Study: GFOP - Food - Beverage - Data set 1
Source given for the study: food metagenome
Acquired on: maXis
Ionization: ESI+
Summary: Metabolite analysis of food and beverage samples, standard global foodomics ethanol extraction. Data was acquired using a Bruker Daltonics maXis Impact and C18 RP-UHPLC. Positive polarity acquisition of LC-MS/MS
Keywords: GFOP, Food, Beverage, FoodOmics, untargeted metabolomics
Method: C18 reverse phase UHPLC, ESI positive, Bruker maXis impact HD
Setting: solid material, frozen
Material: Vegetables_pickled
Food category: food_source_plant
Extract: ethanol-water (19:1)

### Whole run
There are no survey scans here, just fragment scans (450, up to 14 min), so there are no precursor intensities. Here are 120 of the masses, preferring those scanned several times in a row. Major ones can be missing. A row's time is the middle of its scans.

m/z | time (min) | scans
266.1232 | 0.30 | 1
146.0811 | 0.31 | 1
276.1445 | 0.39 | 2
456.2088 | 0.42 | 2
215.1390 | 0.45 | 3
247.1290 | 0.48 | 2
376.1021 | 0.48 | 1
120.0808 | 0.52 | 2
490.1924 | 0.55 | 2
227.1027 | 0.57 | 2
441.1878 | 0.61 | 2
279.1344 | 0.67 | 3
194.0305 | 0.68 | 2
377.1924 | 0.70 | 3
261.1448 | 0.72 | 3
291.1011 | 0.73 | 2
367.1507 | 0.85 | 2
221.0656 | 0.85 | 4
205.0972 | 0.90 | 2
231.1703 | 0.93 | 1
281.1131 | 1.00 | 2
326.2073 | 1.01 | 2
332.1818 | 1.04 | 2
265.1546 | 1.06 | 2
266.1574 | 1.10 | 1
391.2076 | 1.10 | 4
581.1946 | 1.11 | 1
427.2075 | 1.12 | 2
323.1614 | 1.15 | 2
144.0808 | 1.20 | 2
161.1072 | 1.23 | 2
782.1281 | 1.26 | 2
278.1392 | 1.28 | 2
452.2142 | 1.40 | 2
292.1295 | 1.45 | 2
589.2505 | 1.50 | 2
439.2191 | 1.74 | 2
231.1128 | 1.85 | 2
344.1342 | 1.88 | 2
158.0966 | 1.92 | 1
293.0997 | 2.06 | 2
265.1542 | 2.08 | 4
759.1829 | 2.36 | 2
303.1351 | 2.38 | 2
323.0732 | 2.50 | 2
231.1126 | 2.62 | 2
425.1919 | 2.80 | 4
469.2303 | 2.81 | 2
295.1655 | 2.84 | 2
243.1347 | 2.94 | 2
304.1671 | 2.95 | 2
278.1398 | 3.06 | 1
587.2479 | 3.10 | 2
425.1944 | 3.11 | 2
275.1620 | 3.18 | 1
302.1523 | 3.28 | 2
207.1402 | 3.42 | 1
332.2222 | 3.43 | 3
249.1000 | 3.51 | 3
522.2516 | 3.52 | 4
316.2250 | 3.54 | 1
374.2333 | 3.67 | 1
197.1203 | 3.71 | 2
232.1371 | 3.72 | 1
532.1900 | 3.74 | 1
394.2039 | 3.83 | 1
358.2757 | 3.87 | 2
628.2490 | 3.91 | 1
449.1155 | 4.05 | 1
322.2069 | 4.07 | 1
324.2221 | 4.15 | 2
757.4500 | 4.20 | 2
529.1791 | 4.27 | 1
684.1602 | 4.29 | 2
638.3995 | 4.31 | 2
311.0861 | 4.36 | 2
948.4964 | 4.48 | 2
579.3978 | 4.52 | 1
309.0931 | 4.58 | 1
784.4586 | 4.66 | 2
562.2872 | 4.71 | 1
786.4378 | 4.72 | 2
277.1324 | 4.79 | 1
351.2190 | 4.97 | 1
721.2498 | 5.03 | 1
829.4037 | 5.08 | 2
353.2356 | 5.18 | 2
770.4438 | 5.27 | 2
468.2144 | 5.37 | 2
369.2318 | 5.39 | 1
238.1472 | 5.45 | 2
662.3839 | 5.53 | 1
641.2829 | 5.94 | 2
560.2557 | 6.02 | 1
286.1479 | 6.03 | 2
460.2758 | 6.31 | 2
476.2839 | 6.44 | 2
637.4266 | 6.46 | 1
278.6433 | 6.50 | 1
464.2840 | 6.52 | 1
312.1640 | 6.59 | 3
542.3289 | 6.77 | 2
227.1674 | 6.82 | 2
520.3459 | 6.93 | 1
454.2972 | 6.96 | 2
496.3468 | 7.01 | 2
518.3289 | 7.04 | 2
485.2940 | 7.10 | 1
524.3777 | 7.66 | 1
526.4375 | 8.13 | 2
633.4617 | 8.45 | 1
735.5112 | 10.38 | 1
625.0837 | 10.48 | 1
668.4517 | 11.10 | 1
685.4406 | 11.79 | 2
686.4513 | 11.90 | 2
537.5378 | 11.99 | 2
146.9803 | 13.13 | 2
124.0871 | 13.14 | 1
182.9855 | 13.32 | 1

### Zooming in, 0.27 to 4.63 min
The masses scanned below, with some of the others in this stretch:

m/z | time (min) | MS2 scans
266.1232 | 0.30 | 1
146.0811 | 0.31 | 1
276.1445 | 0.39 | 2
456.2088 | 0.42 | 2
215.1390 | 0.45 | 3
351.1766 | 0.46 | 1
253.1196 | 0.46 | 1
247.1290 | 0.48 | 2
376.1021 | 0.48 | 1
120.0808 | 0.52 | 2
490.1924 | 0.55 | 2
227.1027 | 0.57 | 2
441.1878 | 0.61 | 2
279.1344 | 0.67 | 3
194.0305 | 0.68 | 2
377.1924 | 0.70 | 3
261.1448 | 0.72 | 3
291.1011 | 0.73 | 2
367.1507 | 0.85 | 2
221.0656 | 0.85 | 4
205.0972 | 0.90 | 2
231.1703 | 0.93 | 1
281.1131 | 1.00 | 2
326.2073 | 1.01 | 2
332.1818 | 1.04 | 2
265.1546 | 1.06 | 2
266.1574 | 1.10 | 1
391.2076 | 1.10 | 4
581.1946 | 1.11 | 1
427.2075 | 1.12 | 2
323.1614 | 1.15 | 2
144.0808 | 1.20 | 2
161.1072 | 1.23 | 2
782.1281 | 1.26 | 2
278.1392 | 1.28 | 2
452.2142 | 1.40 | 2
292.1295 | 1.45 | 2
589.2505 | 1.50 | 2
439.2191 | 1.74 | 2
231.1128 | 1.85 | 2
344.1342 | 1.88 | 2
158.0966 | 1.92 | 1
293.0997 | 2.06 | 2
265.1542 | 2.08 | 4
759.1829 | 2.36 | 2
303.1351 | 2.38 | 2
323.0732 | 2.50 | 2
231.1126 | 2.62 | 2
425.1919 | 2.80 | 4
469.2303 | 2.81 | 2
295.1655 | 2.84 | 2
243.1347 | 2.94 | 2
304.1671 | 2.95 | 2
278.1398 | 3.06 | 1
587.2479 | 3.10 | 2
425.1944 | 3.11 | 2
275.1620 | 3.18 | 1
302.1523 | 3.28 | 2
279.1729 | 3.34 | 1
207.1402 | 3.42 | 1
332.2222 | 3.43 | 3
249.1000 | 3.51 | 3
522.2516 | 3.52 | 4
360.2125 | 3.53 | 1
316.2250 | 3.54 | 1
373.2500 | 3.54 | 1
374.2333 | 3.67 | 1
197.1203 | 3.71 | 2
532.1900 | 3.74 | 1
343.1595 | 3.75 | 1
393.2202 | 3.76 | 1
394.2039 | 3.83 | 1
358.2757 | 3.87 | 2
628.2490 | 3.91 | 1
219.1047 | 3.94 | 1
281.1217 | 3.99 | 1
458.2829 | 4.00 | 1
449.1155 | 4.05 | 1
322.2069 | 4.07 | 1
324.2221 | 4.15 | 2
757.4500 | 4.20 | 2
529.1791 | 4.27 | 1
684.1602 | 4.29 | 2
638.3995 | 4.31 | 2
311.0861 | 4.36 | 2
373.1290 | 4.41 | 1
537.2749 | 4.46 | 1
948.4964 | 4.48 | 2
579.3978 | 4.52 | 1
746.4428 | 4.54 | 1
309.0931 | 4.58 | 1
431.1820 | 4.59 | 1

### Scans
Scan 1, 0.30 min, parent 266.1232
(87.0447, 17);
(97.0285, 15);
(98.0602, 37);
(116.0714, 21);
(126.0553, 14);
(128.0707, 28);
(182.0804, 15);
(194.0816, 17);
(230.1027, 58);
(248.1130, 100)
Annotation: Level 3: related to the [M+H]+ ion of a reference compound, O=CC(NCC(O)C(O)CO)C(O)C(O)C(O)CO, with -H2O (-18.0106 Da). That gives C10H20NO7+. The formula is firmer than the structure.
Peaks: m/z 248.1130 C10H18NO6+ loss of H2O; m/z 230.1027 C10H16NO5+ loss of 2 H2O; m/z 194.0816 C10H12NO3+; m/z 182.0804 C9H12NO3+; m/z 128.0707 C6H10NO2+ loss of C4H10O5; m/z 126.0553 C6H8NO2+; m/z 116.0714 C5H10NO2+ loss of C5H10O5; m/z 98.0602 C5H8NO+ loss of C5H12O6; m/z 97.0285 C5H5O2+; m/z 87.0447 C4H7O2+ loss of C6H13NO5

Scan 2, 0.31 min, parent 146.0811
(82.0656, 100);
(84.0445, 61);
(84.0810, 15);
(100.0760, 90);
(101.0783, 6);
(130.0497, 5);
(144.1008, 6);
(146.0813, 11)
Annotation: C6H12NO3+; most likely C6H11NO3 as [M+H]+. No structure assigned. Class: Carboxylic acids and derivatives.
Peaks: m/z 146.0813 precursor; m/z 130.0497 C5H8NO3+ loss of CH4; m/z 100.0760 C5H10NO+ loss of CH2O2; m/z 84.0810 C5H10N+ loss of CH2O3; m/z 84.0445 C4H6NO+ loss of C2H6O2; m/z 82.0656 C5H8N+ loss of CH2O2 + H2O
Possible structures for C6H11NO3 [M+H]+ (probability): CN1CC(O)CC1C(=O)O, p=0.21; O=C(O)C1CCC(O)CN1, p=0.10; not listed, p=0.69

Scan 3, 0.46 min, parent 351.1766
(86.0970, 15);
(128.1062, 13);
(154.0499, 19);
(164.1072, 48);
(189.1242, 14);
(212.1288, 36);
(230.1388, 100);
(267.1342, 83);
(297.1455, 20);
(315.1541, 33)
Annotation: C14H27N2O8+; most likely C14H26N2O8 as [M+H]+. No structure assigned. Class: Carboxylic acids and derivatives.
Peaks: m/z 315.1541 C14H23N2O6+ loss of 2 H2O; m/z 297.1455 C14H21N2O5+ loss of 3 H2O; m/z 267.1342 C13H19N2O4+; m/z 230.1388 C11H20NO4+ loss of C3H7NO4; m/z 212.1288 C11H18NO3+ loss of C3H9NO5; m/z 189.1242 C8H17N2O3+ loss of C6H10O5; m/z 164.1072 C10H14NO+; m/z 154.0499 C7H8NO3+; m/z 128.1062 C7H14NO+; m/z 86.0970 C5H12N+
Possible structures for C14H26N2O8 [M+H]+ (probability): CC(C)CC(NCC(=O)C(O)C(O)C(O)CO)C(=O)NCC(=O)O (in silico), p=0.10; CCC(C)C(NCC(=O)C(O)C(O)C(O)CO)C(=O)NCC(=O)O (in silico), p=0.04; not listed, p=0.86

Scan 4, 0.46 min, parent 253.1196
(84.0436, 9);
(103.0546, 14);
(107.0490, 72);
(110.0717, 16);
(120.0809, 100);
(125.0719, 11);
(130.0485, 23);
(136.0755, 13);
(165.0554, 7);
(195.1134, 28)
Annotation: C12H17N2O4+; most likely C12H16N2O4 as [M+H]+. No structure assigned.
Peaks: m/z 195.1134 C10H15N2O2+ loss of C2H2O2; m/z 165.0554 C9H9O3+ loss of C3H8N2O; m/z 136.0755 C8H10NO+ loss of C4H7NO3; m/z 125.0719 C6H9N2O+ loss of C6H8O3; m/z 120.0809 C8H10N+ loss of C4H7NO4; m/z 107.0490 C7H7O+ loss of C5H10N2O3; m/z 103.0546 C8H7+ loss of C4H10N2O4; m/z 84.0436 C4H6NO+ loss of C8H11NO3

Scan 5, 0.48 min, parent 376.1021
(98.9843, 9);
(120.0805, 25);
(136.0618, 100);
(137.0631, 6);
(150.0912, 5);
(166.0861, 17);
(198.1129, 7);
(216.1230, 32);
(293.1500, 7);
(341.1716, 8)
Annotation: C12H19N5O7P+; most likely C12H18N5O7P as [M+H]+. No structure assigned. Class: Purine nucleotides.
Peaks: m/z 216.1230 C10H18NO4+ loss of C2HN4O3P; m/z 198.1129 C10H16NO3+ loss of C2H3N4O4P; m/z 136.0618 C5H6N5+; m/z 120.0805 C8H10N+; m/z 98.9843 H4O4P+
Possible structures for C12H18N5O7P [M+H]+ (probability): CCOP(=O)(O)OC1C(CO)OC(n2cnc3c(N)ncnc32)C1O (in silico), p=0.13; CCOP(=O)(O)OC1C(O)C(CO)OC1n1cnc2c(N)ncnc21 (in silico), p=0.07; not listed, p=0.80

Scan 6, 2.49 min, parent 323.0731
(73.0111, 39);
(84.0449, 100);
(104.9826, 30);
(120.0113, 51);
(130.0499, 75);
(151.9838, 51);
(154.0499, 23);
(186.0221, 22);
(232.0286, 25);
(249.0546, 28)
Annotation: [M+H]+ of C11H18N2O5S2; best candidate, uncertain: gamma-glutamyl-S-allylmercaptocysteine, C=CCSSCC(NC(=O)CCC(N)C(=O)O)C(=O)O. Class: Carboxylic acids and derivatives.
Peaks: m/z 249.0546 C8H13N2O5S+ loss of C3H6S; m/z 232.0286 C8H10NO5S+ loss of C3H9NS; m/z 186.0221 C7H8NO3S+ loss of C4H11NO2S; m/z 154.0499 C7H8NO3+ loss of C4H11NO2S2; m/z 151.9838 C3H6NO2S2+ loss of C8H13NO3; m/z 130.0499 C5H8NO3+ loss of C6H11NO2S2; m/z 120.0113 C3H6NO2S+; m/z 84.0449 C4H6NO+; m/z 73.0111 C3H5S+
Possible structures for C11H18N2O5S2 [M+H]+ (probability): gamma-glutamyl-S-allylmercaptocysteine, C=CCSSCC(NC(=O)CCC(N)C(=O)O)C(=O)O, p=0.68; not listed, p=0.32

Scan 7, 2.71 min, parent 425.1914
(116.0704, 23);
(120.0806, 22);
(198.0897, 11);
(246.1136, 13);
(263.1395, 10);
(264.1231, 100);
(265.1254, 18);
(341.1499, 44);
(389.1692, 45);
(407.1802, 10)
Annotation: Best ion formula, uncertain: C20H29N2O8+.
Peaks: m/z 407.1802 C20H27N2O7+ loss of H2O; m/z 389.1692 C20H25N2O6+ loss of 2 H2O; m/z 341.1499 C19H21N2O4+; m/z 264.1231 C14H18NO4+ loss of C6H11NO4; m/z 263.1395 C14H19N2O3+ loss of C6H10O5; m/z 246.1136 C14H16NO3+ loss of C6H13NO5; m/z 198.0897 C10H14O4+•; m/z 120.0806 C8H10N+; m/z 116.0704 C5H10NO2+
Possible structures for C20H28N2O8 [M+H]+ (probability): O=C(CNC(Cc1ccccc1)C(=O)N1CCCC1C(=O)O)C(O)C(O)C(O)CO (in silico), p=0.17; not listed, p=0.83

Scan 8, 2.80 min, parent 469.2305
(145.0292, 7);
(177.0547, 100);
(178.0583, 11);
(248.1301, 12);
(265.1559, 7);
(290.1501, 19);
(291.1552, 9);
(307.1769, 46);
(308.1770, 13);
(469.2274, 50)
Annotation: C21H33N4O8+; most likely C21H32N4O8 as [M+H]+. No structure assigned.
Peaks: m/z 469.2274 precursor; m/z 308.1770 C19H22N3O+; m/z 307.1769 C15H23N4O3+ loss of C6H10O5; m/z 290.1501 C15H20N3O3+ loss of C6H13NO5; m/z 265.1559 C14H21N2O3+; m/z 248.1301 C17H16N2+•; m/z 177.0547 C10H9O3+; m/z 145.0292 C9H5O2+

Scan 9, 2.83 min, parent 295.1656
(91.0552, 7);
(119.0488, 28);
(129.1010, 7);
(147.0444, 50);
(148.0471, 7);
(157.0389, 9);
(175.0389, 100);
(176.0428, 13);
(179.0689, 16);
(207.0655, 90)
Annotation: Composition C15H23N2O4+; not identified further.
Peaks: m/z 207.0655 C11H11O4+ loss of C4H12N2; m/z 157.0389 C9H5N2O+; m/z 147.0444 C9H7O2+ loss of C6H16N2O2; m/z 119.0488 C8H7O+ loss of C7H16N2O3; m/z 91.0552 C7H7+

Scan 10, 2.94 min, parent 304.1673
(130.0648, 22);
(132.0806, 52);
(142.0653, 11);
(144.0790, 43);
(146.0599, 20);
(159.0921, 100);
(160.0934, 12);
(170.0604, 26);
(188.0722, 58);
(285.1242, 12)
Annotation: [M+H]+ of C16H21N3O3; a weak lead is Val-trp, CC(C)C(N)C(=O)NC(Cc1c[nH]c2ccccc12)C(=O)O or something close to it. Class: Carboxylic acids and derivatives.
Peaks: m/z 170.0604 C11H8NO+ loss of C5H14N2O2; m/z 159.0921 C10H11N2+ loss of C6H11NO3; m/z 146.0599 C9H8NO+ loss of C7H14N2O2; m/z 142.0653 C10H8N+ loss of C6H14N2O3; m/z 132.0806 C9H10N+ loss of C7H12N2O3; m/z 130.0648 C9H8N+ loss of C7H14N2O3

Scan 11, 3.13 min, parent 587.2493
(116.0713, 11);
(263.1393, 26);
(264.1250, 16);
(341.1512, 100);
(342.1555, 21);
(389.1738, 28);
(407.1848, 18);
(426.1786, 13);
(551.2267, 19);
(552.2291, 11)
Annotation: Best ion formula, uncertain: C26H39N2O13+.
Peaks: m/z 552.2291 C26H36N2O11+•; m/z 551.2267 C26H35N2O11+ loss of 2 H2O; m/z 426.1786 C23H26N2O6+•; m/z 407.1848 C25H27O5+; m/z 389.1738 C25H25O4+; m/z 264.1250 C17H16N2O+•; m/z 263.1393 C14H19N2O3+; m/z 116.0713 C5H10NO2+

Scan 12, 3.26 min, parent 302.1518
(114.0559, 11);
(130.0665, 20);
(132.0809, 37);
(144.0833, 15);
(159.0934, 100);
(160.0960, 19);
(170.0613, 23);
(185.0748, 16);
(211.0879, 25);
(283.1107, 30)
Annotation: Best ion formula, uncertain: C16H20N3O3+. A better scan would help confirm this. Much of the strong signal is not assigned to this ion.

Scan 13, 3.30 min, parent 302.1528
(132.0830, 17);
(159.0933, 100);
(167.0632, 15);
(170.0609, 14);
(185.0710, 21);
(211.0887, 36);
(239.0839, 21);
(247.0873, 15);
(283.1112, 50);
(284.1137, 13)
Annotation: Neutral losses: C3H9NO2 to 211.0887.

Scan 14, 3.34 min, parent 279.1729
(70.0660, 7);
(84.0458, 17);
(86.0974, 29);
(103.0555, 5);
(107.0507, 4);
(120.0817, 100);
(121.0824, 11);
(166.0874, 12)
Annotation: Small ions: 120.0817 C8H10N+, 70.0660 C4H8N+.

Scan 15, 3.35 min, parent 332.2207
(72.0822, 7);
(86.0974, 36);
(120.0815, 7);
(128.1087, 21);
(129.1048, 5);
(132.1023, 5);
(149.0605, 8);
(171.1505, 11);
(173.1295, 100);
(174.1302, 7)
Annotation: Small ions: 132.1023 C6H14NO2+, 120.0815 C8H10N+.

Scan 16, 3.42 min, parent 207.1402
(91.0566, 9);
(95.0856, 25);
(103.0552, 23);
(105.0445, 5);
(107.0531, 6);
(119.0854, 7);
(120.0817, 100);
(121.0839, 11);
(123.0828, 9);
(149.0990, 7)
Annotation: Small ions: 103.0552 C8H7+.

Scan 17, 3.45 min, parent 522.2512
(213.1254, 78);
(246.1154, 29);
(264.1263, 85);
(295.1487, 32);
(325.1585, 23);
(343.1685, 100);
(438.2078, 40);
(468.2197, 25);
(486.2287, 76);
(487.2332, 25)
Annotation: Neutral losses: 2 H2O to 486.2287, 3 H2O to 468.2197.

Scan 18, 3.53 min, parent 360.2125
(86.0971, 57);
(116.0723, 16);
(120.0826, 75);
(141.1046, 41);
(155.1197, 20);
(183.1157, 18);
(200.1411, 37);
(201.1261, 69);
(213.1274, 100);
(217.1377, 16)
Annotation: Composition C16H30N3O6+; not identified further. A better scan would help confirm this.

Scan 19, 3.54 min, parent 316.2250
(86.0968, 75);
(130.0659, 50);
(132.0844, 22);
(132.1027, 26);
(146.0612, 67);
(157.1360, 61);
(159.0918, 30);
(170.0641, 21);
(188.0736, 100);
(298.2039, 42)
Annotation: Best ion formula, uncertain: C15H30N3O4+. A better scan would help confirm this. Much of the strong signal is not assigned to this ion.

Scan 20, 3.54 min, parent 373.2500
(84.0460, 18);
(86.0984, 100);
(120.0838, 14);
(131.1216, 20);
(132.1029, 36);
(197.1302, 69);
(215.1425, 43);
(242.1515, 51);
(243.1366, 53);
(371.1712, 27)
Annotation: No annotation.

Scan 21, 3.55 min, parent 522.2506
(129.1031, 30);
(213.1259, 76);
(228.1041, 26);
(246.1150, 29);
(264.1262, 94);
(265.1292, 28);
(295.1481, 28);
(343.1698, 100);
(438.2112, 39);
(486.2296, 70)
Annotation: Neutral losses: 2 H2O to 486.2296. Small ions: 129.1031 C6H13N2O+.

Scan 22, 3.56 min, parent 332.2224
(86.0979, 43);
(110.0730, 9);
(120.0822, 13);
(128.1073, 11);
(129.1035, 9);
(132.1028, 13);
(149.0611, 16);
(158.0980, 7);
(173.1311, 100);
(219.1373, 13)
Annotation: Best ion formula, uncertain: C20H30NO3+. The call may need more than this one scan.

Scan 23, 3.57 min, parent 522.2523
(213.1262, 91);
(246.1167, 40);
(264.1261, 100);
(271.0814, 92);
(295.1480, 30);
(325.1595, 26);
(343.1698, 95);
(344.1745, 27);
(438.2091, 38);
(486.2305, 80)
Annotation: Neutral losses: 2 H2O to 486.2305.

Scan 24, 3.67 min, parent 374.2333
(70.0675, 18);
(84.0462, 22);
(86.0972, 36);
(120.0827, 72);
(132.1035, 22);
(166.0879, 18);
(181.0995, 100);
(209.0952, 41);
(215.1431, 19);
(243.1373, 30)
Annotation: Best ion formula, uncertain: C22H32NO4+. Much of the strong signal is not assigned to this ion.

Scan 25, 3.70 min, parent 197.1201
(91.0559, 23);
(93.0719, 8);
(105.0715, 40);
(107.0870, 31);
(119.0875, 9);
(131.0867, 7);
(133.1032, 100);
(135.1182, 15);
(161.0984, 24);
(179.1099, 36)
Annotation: Neutral losses: H2O to 179.1099, 2 H2O to 161.0984, CH2O2 + H2O to 133.1032.

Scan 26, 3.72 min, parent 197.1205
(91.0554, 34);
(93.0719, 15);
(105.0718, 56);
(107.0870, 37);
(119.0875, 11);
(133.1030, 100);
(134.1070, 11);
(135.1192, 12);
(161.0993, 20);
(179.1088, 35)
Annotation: Neutral losses: H2O to 179.1088, 2 H2O to 161.0993.

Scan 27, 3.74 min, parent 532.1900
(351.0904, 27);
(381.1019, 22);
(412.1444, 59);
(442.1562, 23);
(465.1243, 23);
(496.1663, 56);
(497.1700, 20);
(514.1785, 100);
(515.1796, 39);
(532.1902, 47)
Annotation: Neutral losses: H2O to 514.1785.

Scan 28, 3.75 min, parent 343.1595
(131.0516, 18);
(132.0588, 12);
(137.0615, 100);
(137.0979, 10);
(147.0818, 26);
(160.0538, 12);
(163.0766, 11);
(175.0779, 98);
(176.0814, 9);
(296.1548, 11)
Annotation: Formula candidates: C18H23N4OS+, score 0.20.

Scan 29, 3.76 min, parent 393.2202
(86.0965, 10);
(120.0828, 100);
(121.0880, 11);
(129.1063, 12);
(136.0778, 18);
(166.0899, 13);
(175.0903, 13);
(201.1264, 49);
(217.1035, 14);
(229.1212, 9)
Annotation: Small ions: 86.0965 C5H12N+.

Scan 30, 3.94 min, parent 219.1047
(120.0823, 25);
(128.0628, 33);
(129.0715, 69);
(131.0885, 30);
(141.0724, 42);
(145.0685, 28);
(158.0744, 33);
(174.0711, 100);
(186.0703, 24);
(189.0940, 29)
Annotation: Neutral losses: CH2O to 189.0940.

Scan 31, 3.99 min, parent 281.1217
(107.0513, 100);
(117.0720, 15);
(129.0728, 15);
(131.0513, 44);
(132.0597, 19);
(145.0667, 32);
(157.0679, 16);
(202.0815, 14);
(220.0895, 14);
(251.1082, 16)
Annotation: Not annotated.

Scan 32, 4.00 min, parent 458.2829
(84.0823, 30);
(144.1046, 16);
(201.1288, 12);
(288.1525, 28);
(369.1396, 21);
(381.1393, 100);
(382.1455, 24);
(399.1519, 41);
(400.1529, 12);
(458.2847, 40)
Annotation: Not annotated.

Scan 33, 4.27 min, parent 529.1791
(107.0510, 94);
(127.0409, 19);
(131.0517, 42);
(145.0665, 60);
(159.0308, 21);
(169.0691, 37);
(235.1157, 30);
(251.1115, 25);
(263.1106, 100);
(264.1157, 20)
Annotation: No annotation.

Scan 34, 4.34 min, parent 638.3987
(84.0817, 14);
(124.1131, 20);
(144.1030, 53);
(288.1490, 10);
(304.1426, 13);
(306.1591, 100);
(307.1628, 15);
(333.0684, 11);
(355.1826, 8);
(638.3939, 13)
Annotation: Small ions: 84.0817 C5H10N+.

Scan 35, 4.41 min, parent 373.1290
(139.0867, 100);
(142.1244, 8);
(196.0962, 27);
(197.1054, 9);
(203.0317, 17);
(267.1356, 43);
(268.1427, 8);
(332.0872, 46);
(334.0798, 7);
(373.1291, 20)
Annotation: Best ion formula, uncertain: C20H21O7+. A better scan would help confirm this. Much of the strong signal is not assigned to this ion.

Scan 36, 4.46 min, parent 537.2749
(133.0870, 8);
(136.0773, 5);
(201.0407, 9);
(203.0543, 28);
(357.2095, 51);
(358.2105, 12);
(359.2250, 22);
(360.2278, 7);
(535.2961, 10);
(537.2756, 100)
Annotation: Neutral losses: C6H12O6 to 357.2095.

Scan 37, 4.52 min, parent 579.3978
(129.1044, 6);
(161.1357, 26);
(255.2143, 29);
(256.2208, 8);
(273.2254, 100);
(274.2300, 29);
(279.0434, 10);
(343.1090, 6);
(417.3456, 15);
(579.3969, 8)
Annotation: Neutral losses: C6H10O5 to 417.3456.

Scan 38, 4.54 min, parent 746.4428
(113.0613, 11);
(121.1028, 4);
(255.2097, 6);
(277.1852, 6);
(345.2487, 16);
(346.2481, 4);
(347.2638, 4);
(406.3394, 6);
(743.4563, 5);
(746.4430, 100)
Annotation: Not annotated.

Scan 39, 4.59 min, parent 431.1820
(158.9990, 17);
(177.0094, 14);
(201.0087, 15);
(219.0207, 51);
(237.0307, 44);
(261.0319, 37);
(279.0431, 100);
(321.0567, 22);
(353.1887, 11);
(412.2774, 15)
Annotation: Unknown.

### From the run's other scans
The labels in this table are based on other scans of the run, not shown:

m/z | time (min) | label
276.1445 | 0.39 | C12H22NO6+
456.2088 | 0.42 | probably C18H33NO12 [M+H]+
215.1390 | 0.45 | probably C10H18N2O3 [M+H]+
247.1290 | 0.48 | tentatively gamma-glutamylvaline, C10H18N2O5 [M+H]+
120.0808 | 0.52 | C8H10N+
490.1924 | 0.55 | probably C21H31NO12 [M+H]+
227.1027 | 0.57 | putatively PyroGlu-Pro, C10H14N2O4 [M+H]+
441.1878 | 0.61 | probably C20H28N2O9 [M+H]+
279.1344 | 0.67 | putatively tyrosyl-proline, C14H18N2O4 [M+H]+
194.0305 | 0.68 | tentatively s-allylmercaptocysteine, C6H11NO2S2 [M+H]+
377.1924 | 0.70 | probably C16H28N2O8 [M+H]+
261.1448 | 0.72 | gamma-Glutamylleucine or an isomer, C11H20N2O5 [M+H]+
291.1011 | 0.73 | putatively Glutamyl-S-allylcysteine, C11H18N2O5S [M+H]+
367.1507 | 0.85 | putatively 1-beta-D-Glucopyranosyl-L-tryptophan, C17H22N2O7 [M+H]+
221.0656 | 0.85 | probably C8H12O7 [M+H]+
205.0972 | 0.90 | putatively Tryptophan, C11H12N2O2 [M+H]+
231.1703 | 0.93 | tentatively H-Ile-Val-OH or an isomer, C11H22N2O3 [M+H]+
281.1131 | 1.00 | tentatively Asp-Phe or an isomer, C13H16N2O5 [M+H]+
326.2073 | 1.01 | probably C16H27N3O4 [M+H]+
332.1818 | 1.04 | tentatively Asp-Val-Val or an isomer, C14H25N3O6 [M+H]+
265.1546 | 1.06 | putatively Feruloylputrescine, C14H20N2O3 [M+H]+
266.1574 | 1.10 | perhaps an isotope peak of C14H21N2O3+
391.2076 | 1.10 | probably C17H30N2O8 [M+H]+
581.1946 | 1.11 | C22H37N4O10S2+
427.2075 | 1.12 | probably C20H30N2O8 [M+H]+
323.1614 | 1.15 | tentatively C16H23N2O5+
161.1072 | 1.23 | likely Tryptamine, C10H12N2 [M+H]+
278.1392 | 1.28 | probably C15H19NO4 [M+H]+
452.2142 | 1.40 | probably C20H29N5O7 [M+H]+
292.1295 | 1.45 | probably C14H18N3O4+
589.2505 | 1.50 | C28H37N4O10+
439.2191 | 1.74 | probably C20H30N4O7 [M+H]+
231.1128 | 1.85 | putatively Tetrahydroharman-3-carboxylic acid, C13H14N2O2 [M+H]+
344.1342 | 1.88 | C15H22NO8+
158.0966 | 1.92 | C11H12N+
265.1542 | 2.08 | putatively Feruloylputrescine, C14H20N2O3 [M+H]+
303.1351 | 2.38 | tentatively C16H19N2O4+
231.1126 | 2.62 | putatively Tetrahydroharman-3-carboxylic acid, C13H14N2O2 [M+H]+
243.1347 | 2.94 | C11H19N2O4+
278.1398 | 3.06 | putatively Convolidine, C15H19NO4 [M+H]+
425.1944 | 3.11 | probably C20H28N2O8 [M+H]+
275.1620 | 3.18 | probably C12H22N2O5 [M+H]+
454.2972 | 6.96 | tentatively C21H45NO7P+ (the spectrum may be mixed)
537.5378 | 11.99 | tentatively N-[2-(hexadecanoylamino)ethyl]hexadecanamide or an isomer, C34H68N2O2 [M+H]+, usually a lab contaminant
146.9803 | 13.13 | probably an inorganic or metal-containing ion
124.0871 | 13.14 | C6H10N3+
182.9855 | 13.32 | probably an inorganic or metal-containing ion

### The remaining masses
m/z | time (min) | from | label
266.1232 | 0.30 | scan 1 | C10H20NO7+
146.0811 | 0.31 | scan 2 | probably C6H11NO3 [M+H]+
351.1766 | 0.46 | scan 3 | probably C14H26N2O8 [M+H]+
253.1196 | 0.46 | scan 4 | probably C12H16N2O4 [M+H]+
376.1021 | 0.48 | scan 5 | probably C12H18N5O7P [M+H]+
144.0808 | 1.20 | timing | probably [M+H-NH3]+ of the molecule that gives 161.1072 (likely Tryptamine)
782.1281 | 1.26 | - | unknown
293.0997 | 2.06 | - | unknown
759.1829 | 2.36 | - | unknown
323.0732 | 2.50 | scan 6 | tentatively gamma-glutamyl-S-allylmercaptocysteine, C11H18N2O5S2 [M+H]+
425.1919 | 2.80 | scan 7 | tentatively C20H29N2O8+
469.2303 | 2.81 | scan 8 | probably C21H32N4O8 [M+H]+
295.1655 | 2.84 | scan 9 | C15H23N2O4+
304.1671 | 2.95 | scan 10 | tentatively Val-trp or an isomer, C16H21N3O3 [M+H]+
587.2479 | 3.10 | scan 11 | tentatively C26H39N2O13+
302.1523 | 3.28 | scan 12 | tentatively C16H20N3O3+ (the spectrum may be mixed)
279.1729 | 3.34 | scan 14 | unknown
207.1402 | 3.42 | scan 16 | unknown
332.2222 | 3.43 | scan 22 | tentatively C20H30NO3+
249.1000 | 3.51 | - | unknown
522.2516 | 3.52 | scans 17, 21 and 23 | unknown
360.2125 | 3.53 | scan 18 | probably C16H30N3O6+
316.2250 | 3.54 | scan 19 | tentatively C15H30N3O4+ (the spectrum may be mixed)
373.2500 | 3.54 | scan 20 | unknown
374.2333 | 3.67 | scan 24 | tentatively C22H32NO4+ (the spectrum may be mixed)
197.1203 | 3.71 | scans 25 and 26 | unknown
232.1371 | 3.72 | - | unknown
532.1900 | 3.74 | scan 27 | unknown
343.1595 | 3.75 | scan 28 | unknown
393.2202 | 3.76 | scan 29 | unknown
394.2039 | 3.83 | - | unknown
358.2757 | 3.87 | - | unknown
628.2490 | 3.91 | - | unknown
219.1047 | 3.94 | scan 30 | unknown
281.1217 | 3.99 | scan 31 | unknown
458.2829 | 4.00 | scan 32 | unknown
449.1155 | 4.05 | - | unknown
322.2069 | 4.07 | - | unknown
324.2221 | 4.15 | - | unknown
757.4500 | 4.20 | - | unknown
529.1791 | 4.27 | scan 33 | unknown
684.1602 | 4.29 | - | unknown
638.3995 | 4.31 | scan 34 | unknown
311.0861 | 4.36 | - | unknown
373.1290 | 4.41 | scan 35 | tentatively C20H21O7+ (the spectrum may be mixed)
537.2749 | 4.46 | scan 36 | unknown
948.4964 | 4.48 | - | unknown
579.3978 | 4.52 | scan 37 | unknown
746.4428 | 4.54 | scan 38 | unknown
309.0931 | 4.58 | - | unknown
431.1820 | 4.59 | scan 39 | unknown
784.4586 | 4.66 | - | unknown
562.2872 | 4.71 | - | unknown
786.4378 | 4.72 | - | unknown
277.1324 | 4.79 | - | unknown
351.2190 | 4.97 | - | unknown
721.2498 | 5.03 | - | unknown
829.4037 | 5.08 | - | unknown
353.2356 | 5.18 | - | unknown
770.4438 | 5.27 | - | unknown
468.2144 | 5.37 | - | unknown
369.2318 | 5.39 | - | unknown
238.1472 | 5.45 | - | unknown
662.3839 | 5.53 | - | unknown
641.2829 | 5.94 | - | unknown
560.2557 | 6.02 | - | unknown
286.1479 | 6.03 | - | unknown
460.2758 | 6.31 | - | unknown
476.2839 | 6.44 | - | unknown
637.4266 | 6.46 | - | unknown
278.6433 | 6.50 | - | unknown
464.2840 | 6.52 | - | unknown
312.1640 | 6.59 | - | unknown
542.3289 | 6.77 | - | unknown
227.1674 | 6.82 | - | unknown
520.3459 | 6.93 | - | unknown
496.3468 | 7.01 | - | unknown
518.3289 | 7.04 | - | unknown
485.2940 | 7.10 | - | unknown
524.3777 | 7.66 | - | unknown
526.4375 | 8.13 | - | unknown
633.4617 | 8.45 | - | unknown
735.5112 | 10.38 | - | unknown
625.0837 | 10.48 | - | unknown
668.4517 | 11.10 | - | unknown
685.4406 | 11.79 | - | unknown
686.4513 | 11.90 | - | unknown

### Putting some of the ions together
- At 1.23 min, 2 masses probably come from one molecule, likely Tryptamine (C10H12N2): 161.1072 [M+H]+ and 144.0808 [M+H-NH3]+.